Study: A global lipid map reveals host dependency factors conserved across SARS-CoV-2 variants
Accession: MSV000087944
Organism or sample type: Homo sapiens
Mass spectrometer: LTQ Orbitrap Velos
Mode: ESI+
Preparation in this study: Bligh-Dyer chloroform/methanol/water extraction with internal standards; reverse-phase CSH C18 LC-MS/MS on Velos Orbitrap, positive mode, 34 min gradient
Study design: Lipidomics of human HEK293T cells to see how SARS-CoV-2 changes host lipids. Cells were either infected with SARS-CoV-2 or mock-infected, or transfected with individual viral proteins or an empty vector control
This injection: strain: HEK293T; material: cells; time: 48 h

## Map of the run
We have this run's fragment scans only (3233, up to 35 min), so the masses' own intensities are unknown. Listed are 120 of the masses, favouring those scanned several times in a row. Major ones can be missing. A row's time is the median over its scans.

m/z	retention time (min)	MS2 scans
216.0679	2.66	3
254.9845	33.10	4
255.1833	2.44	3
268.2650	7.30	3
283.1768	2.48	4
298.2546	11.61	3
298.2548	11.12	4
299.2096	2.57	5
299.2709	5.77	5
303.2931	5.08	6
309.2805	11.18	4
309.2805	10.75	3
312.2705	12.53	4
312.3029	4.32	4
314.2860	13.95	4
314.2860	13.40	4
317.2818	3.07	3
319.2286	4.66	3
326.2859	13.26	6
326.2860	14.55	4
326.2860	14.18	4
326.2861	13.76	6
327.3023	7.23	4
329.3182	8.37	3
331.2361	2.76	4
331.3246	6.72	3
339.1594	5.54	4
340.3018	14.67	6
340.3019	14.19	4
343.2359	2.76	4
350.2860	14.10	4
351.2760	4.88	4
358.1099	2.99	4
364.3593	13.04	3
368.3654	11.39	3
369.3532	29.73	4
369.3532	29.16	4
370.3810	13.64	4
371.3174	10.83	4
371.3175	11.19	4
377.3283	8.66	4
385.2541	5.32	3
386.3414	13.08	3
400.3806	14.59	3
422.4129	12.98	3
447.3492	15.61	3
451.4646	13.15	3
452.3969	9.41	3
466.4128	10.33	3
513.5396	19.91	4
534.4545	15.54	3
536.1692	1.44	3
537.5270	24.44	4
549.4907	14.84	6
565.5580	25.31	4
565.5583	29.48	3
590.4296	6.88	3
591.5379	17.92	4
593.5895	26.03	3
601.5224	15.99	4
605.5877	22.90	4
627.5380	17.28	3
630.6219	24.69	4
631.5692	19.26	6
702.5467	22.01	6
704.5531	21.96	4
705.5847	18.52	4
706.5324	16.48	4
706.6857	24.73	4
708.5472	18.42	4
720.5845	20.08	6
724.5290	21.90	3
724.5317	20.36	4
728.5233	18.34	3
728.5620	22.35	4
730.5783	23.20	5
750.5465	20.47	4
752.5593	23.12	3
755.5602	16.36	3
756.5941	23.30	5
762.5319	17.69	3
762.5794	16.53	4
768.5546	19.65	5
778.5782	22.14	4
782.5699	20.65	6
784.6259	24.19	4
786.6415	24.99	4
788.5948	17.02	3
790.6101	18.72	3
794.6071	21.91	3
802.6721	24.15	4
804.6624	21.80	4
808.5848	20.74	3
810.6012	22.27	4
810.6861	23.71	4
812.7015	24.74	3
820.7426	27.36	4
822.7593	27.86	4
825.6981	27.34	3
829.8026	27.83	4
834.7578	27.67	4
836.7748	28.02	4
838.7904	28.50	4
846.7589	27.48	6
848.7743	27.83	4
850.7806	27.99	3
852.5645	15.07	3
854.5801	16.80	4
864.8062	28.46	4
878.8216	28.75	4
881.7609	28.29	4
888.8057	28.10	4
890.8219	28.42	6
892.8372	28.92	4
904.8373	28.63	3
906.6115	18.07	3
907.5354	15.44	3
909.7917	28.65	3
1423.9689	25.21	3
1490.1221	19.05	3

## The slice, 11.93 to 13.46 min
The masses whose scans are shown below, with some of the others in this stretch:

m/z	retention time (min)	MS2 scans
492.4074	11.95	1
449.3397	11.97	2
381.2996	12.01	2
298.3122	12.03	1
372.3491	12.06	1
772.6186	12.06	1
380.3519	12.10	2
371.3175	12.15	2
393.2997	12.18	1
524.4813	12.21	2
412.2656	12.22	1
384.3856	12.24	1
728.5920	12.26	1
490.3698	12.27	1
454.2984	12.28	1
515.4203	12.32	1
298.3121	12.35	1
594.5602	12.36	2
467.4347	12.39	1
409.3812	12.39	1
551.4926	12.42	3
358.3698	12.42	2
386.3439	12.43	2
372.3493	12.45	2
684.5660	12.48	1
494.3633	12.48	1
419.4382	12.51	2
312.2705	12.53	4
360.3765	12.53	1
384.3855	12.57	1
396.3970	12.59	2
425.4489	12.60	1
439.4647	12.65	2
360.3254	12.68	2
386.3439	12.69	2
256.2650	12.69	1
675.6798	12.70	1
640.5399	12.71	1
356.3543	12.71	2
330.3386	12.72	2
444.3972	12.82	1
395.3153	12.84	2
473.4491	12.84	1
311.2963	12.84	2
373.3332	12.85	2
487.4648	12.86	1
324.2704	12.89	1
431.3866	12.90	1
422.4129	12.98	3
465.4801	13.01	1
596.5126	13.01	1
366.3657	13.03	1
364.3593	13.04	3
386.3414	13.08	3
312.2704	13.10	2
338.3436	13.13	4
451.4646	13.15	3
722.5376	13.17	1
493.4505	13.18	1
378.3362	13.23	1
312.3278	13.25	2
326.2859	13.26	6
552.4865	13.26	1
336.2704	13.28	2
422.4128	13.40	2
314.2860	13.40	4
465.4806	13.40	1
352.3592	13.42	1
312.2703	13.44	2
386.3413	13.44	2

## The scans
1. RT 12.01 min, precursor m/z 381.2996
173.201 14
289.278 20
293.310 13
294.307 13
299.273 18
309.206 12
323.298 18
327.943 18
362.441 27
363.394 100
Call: Best ion formula, uncertain: C21H42NaO4+. This ion alone may not settle the call. Some main peaks are unassigned, so the spectrum may be mixed.

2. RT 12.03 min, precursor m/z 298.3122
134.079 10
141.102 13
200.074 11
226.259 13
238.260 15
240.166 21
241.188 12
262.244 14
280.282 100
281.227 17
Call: Best ion formula, uncertain: C19H40NO+. Some main peaks are unassigned, so the spectrum may be mixed.

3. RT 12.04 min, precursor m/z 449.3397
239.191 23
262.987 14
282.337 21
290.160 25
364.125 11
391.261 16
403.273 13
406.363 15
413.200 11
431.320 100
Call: Best ion formula, uncertain: C26H45N2O4+. This scan alone may not settle the call. Some main peaks are unassigned, so the spectrum may be mixed.

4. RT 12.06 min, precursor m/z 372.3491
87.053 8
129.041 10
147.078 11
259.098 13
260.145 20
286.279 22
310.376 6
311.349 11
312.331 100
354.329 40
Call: Best ion formula, uncertain: C22H46NO3+. Some main peaks are unassigned, so the spectrum may be mixed.

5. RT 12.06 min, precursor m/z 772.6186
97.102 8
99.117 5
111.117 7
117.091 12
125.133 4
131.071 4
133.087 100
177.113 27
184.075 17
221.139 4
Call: Tentatively CCCCCCCCCCCCCCCCCCOCCOCCOCCOCCOCCOCCOCCOCCOCCOCCOCCO or a related isomer (C40H82O12, [M+NH4]+). Class: Organooxygen compounds.
Assigned peaks: 97.102 = C7H13+; 99.117 = C7H15+; 111.117 = C8H15+; 117.091 = C6H13O2+; 125.133 = C9H17+; 133.087 = C6H13O3+; 177.113 = C8H17O4+

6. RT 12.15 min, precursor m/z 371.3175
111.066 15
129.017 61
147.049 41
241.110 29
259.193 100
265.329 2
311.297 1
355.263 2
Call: Best ion formula, uncertain: C22H43O4+.

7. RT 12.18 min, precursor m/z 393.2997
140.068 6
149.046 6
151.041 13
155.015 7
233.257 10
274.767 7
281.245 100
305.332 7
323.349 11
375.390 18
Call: Composition C22H42NaO4+; not identified further. This ion alone may not settle the call.

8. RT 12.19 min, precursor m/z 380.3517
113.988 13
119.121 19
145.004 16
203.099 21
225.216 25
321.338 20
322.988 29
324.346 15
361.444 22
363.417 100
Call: Best ion formula, uncertain: C22H47NNaO2+. This ion alone may not settle the call. Some main peaks are unassigned, so the spectrum may be mixed.

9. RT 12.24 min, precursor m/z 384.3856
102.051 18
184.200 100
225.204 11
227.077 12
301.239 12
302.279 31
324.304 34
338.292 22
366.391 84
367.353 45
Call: Best ion formula, uncertain: C24H50NO2+. Some main peaks are unassigned, so the spectrum may be mixed.

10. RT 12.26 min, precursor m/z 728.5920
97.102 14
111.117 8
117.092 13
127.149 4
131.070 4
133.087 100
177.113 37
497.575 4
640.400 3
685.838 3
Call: Tentatively CCCCCCCCCCCCCCCCCCOCCOCCOCCOCCOCCOCCOCCOCCOCCOCCO or a related isomer (C38H78O11, [M+NH4]+). Class: Organooxygen compounds.
Assigned peaks: 97.102 = C7H13+; 111.117 = C8H15+; 117.092 = C6H13O2+; 131.070 = C6H11O3+

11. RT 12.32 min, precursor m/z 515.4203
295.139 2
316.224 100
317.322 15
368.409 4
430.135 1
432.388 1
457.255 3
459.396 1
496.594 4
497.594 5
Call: Best ion formula, uncertain: C30H56N2NaO3+. This ion alone may not settle the call.

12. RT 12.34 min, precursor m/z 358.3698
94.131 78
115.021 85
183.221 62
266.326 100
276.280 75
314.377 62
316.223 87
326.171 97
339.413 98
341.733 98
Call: Best ion formula, uncertain: C22H48NO2+.

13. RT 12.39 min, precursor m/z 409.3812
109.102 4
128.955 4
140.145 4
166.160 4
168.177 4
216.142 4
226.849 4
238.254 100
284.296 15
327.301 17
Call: Best ion formula, uncertain: C25H49N2O2+.
Assigned peaks: 140.145 = C9H18N+; 238.254 = C16H32N+; 284.296 = C18H38NO+; 327.301 = C19H39N2O2+ (C6H10 lost)

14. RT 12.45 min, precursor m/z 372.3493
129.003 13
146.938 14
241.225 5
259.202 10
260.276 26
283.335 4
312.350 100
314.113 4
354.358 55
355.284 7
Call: Best ion formula, uncertain: C22H46NO3+. Some main peaks are unassigned, so the spectrum may be mixed.

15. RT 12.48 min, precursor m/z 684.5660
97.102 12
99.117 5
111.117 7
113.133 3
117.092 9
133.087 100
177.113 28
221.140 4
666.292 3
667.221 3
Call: Tentatively CCCCCCCCCCCCCCCCCCOCCOCCOCCOCCOCCOCCOCCOCCOCCO or a related isomer (C36H74O10, [M+NH4]+). Class: Organooxygen compounds.
Assigned peaks: 97.102 = C7H13+; 99.117 = C7H15+; 111.117 = C8H15+; 117.092 = C6H13O2+

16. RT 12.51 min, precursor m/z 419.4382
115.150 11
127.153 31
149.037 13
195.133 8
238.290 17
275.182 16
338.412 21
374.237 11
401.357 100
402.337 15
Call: Best ion formula, uncertain: C28H55N2+.

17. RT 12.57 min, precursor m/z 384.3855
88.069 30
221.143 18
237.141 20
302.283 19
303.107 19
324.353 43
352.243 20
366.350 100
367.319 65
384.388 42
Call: Composition C24H50NO2+; not identified further. Some main peaks are unassigned, so the spectrum may be mixed.

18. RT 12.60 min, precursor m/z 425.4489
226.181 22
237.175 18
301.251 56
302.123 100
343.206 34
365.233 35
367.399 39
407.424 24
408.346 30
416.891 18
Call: Best ion formula, uncertain: C27H57N2O+. This scan alone may not settle the call. Some main peaks are unassigned, so the spectrum may be mixed.

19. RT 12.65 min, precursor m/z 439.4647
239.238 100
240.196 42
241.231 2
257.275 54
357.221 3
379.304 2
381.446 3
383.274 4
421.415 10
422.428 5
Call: Likely formula C28H58N2O ([M+H]+, ion C28H59N2O+). This scan alone may not settle the call.
Assigned peaks: 239.238 = C16H31O+

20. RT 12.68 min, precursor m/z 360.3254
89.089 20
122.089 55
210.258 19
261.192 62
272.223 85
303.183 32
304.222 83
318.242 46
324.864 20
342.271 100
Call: Best ion formula, uncertain: C22H43NNaO+. This ion alone may not settle the call.

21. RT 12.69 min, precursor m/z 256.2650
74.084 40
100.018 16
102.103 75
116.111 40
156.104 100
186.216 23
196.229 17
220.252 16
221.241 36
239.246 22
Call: Best ion formula, uncertain: C16H34NO+. This scan alone may not settle the call. Some main peaks are unassigned, so the spectrum may be mixed.

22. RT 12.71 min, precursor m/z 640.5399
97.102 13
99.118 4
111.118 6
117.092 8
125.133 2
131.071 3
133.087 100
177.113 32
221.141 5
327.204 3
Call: Tentatively CCCCCCCCCCCCCCCCCCOCCOCCOCCOCCOCCOCCOCCOCCO or a related isomer (C34H70O9, [M+NH4]+). Class: Organooxygen compounds.
Assigned peaks: 97.102 = C7H13+; 99.118 = C7H15+; 111.118 = C8H15+; 117.092 = C6H13O2+

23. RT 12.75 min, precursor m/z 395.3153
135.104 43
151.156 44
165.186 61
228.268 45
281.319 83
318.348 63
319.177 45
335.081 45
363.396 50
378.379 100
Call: Best ion formula, uncertain: C22H44NaO4+. This ion alone may not settle the call.

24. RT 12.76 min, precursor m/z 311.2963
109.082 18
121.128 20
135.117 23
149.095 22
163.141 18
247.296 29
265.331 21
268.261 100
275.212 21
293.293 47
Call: Best ion formula, uncertain: C20H39O2+. This scan alone may not settle the call. Some main peaks are unassigned, so the spectrum may be mixed.

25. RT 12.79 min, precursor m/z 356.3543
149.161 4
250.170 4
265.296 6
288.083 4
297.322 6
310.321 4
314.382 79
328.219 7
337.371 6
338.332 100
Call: Best ion formula, uncertain: C22H46NO2+. Some main peaks are unassigned, so the spectrum may be mixed.

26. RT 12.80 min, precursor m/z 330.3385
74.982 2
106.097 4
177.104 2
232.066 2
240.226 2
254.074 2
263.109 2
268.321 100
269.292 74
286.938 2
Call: Best ion formula, uncertain: C20H44NO2+. This scan alone may not settle the call.

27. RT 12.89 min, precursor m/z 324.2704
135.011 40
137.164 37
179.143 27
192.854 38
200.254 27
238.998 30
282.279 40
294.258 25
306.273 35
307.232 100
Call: Best ion formula, uncertain: C23H34N+. This scan alone may not settle the call. Some main peaks are unassigned, so the spectrum may be mixed.

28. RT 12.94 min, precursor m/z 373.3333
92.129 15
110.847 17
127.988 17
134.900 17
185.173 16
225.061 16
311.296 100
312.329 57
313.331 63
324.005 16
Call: Likely formula C22H44O4 ([M+H]+, ion C22H45O4+).

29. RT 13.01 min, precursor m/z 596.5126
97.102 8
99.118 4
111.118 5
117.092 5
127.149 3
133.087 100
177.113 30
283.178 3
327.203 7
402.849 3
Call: Tentatively CCCCCCCCCCCCCCCCCCOCCOCCOCCOCCOCCOCCOCCO or a related isomer (C32H66O8, [M+NH4]+). Class: Organooxygen compounds.
Assigned peaks: 97.102 = C7H13+; 111.118 = C8H15+; 117.092 = C6H13O2+; 327.203 = C14H31O8+

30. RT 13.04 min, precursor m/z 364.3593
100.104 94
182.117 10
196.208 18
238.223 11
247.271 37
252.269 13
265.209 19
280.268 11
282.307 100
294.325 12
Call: Best ion formula, uncertain: C24H46NO+. This scan alone may not settle the call. Some main peaks are unassigned, so the spectrum may be mixed.

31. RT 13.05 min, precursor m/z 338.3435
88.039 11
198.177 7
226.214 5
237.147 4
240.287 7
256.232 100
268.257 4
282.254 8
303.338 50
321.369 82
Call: Composition C22H44NO+; not identified further. This scan alone may not settle the call. Some main peaks are unassigned, so the spectrum may be mixed.

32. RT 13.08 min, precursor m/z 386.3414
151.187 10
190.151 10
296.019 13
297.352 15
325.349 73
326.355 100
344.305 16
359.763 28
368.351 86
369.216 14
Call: Best ion formula, uncertain: C24H45NNaO+. This ion alone may not settle the call. Some main peaks are unassigned, so the spectrum may be mixed.

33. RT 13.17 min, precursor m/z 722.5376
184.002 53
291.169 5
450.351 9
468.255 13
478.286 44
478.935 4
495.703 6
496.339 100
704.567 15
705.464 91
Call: Best ion formula, uncertain: C38H77NO9P+. This scan alone may not settle the call. Some main peaks are unassigned, so the spectrum may be mixed.

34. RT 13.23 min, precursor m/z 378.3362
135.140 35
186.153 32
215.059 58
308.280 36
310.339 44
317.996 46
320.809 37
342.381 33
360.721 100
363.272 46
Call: Best ion formula, uncertain: C22H45NNaO2+. This ion alone may not settle the call. Some main peaks are unassigned, so the spectrum may be mixed.

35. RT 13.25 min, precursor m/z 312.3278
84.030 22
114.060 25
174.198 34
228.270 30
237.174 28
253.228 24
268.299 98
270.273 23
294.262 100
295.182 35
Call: Best ion formula, uncertain: C20H42NO+. This scan alone may not settle the call. Some main peaks are unassigned, so the spectrum may be mixed.

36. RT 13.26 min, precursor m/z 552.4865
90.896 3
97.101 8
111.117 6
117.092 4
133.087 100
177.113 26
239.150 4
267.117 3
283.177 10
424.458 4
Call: Tentatively CCCCCCCCCCCCCCCCCCOCCOCCOCCOCCOCCOCCO or a related isomer (C30H62O7, [M+NH4]+). Class: Organooxygen compounds.
Assigned peaks: 97.101 = C7H13+; 111.117 = C8H15+; 283.177 = C12H27O7+

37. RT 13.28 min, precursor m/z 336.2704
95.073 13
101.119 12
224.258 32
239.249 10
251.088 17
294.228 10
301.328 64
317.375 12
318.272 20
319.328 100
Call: Best ion formula, uncertain: C24H34N+. This scan alone may not settle the call. Some main peaks are unassigned, so the spectrum may be mixed.

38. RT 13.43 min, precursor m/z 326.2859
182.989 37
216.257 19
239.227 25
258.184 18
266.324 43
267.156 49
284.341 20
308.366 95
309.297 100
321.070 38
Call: Best ion formula, uncertain: C23H36N+. This scan alone may not settle the call. Some main peaks are unassigned, so the spectrum may be mixed.

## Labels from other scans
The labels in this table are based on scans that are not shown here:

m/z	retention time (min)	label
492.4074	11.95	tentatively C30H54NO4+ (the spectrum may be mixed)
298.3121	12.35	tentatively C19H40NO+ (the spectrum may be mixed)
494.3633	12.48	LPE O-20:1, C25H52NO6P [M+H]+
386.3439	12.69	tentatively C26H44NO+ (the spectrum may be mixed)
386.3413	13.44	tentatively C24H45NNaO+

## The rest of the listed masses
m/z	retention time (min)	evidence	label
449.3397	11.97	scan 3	tentatively C26H45N2O4+ (the spectrum may be mixed)
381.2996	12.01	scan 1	tentatively C21H42NaO4+ (the spectrum may be mixed)
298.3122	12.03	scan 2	tentatively C19H40NO+ (the spectrum may be mixed)
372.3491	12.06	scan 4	tentatively C22H46NO3+ (the spectrum may be mixed)
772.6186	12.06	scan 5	tentatively CCCCCCCCCCCCCCCCCCOCCOCCOCCOCCOCCOCCOCCOCCOCCOCCOCCO or an isomer, C40H82O12 [M+NH4]+, usually a lab contaminant
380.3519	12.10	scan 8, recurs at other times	tentatively C22H47NNaO2+ (the spectrum may be mixed) (perhaps background, or a peak's tail)
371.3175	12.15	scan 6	tentatively C22H43O4+
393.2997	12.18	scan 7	probably C22H42NaO4+
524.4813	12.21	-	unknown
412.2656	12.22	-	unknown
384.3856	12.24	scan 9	tentatively C24H50NO2+ (the spectrum may be mixed)
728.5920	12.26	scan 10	tentatively CCCCCCCCCCCCCCCCCCOCCOCCOCCOCCOCCOCCOCCOCCOCCOCCO or an isomer, C38H78O11 [M+NH4]+, usually a lab contaminant
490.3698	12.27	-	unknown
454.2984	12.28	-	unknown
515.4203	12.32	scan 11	tentatively C30H56N2NaO3+
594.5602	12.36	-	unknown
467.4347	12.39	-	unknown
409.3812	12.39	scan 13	tentatively C25H49N2O2+
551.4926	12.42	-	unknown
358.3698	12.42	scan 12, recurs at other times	tentatively C22H48NO2+ (perhaps background, or a peak's tail)
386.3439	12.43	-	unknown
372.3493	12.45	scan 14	tentatively C22H46NO3+ (the spectrum may be mixed)
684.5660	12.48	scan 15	tentatively CCCCCCCCCCCCCCCCCCOCCOCCOCCOCCOCCOCCOCCOCCOCCO or an isomer, C36H74O10 [M+NH4]+, usually a lab contaminant
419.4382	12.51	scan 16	tentatively C28H55N2+
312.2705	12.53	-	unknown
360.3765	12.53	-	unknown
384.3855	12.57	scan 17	probably C24H50NO2+ (the spectrum may be mixed)
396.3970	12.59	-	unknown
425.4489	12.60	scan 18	tentatively C27H57N2O+ (the spectrum may be mixed)
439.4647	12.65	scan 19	probably C28H58N2O [M+H]+
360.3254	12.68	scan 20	tentatively C22H43NNaO+
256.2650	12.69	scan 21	tentatively C16H34NO+ (the spectrum may be mixed)
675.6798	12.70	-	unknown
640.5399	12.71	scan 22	tentatively CCCCCCCCCCCCCCCCCCOCCOCCOCCOCCOCCOCCOCCOCCO or an isomer, C34H70O9 [M+NH4]+, usually a lab contaminant
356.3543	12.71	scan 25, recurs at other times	tentatively C22H46NO2+ (the spectrum may be mixed) (perhaps background, or a peak's tail)
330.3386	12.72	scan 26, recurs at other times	tentatively C20H44NO2+ (perhaps background, or a peak's tail)
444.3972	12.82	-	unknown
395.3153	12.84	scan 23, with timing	probably [M+Na]+ of the molecule that gives 373.3332 (C22H44O4)
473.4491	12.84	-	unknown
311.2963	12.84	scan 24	tentatively C20H39O2+ (the spectrum may be mixed)
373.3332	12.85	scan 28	probably C22H44O4 [M+H]+
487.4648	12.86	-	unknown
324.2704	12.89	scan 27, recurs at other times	tentatively C23H34N+ (the spectrum may be mixed) (perhaps background, or a peak's tail)
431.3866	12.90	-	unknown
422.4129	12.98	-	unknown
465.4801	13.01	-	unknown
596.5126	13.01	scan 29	tentatively CCCCCCCCCCCCCCCCCCOCCOCCOCCOCCOCCOCCOCCO or an isomer, C32H66O8 [M+NH4]+, usually a lab contaminant
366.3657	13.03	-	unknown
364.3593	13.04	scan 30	tentatively C24H46NO+ (the spectrum may be mixed)
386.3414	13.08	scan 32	tentatively C24H45NNaO+ (the spectrum may be mixed)
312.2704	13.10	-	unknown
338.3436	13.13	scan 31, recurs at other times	probably C22H44NO+ (the spectrum may be mixed) (perhaps background, or a peak's tail)
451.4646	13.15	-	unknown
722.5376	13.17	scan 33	tentatively C38H77NO9P+ (the spectrum may be mixed)
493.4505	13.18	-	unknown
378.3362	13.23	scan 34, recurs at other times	tentatively C22H45NNaO2+ (the spectrum may be mixed) (perhaps background, or a peak's tail)
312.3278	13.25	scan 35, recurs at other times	tentatively C20H42NO+ (the spectrum may be mixed) (perhaps background, or a peak's tail)
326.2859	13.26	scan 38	tentatively C23H36N+ (the spectrum may be mixed)
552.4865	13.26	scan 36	tentatively CCCCCCCCCCCCCCCCCCOCCOCCOCCOCCOCCOCCO or an isomer, C30H62O7 [M+NH4]+, usually a lab contaminant
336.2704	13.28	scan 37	tentatively C24H34N+ (the spectrum may be mixed)
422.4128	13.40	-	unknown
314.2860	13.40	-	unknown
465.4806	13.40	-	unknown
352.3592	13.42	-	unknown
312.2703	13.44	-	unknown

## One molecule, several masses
- At 12.85 min, 2 masses probably come from one molecule, C22H44O4: 373.3332 [M+H]+ and 395.3153 [M+Na]+.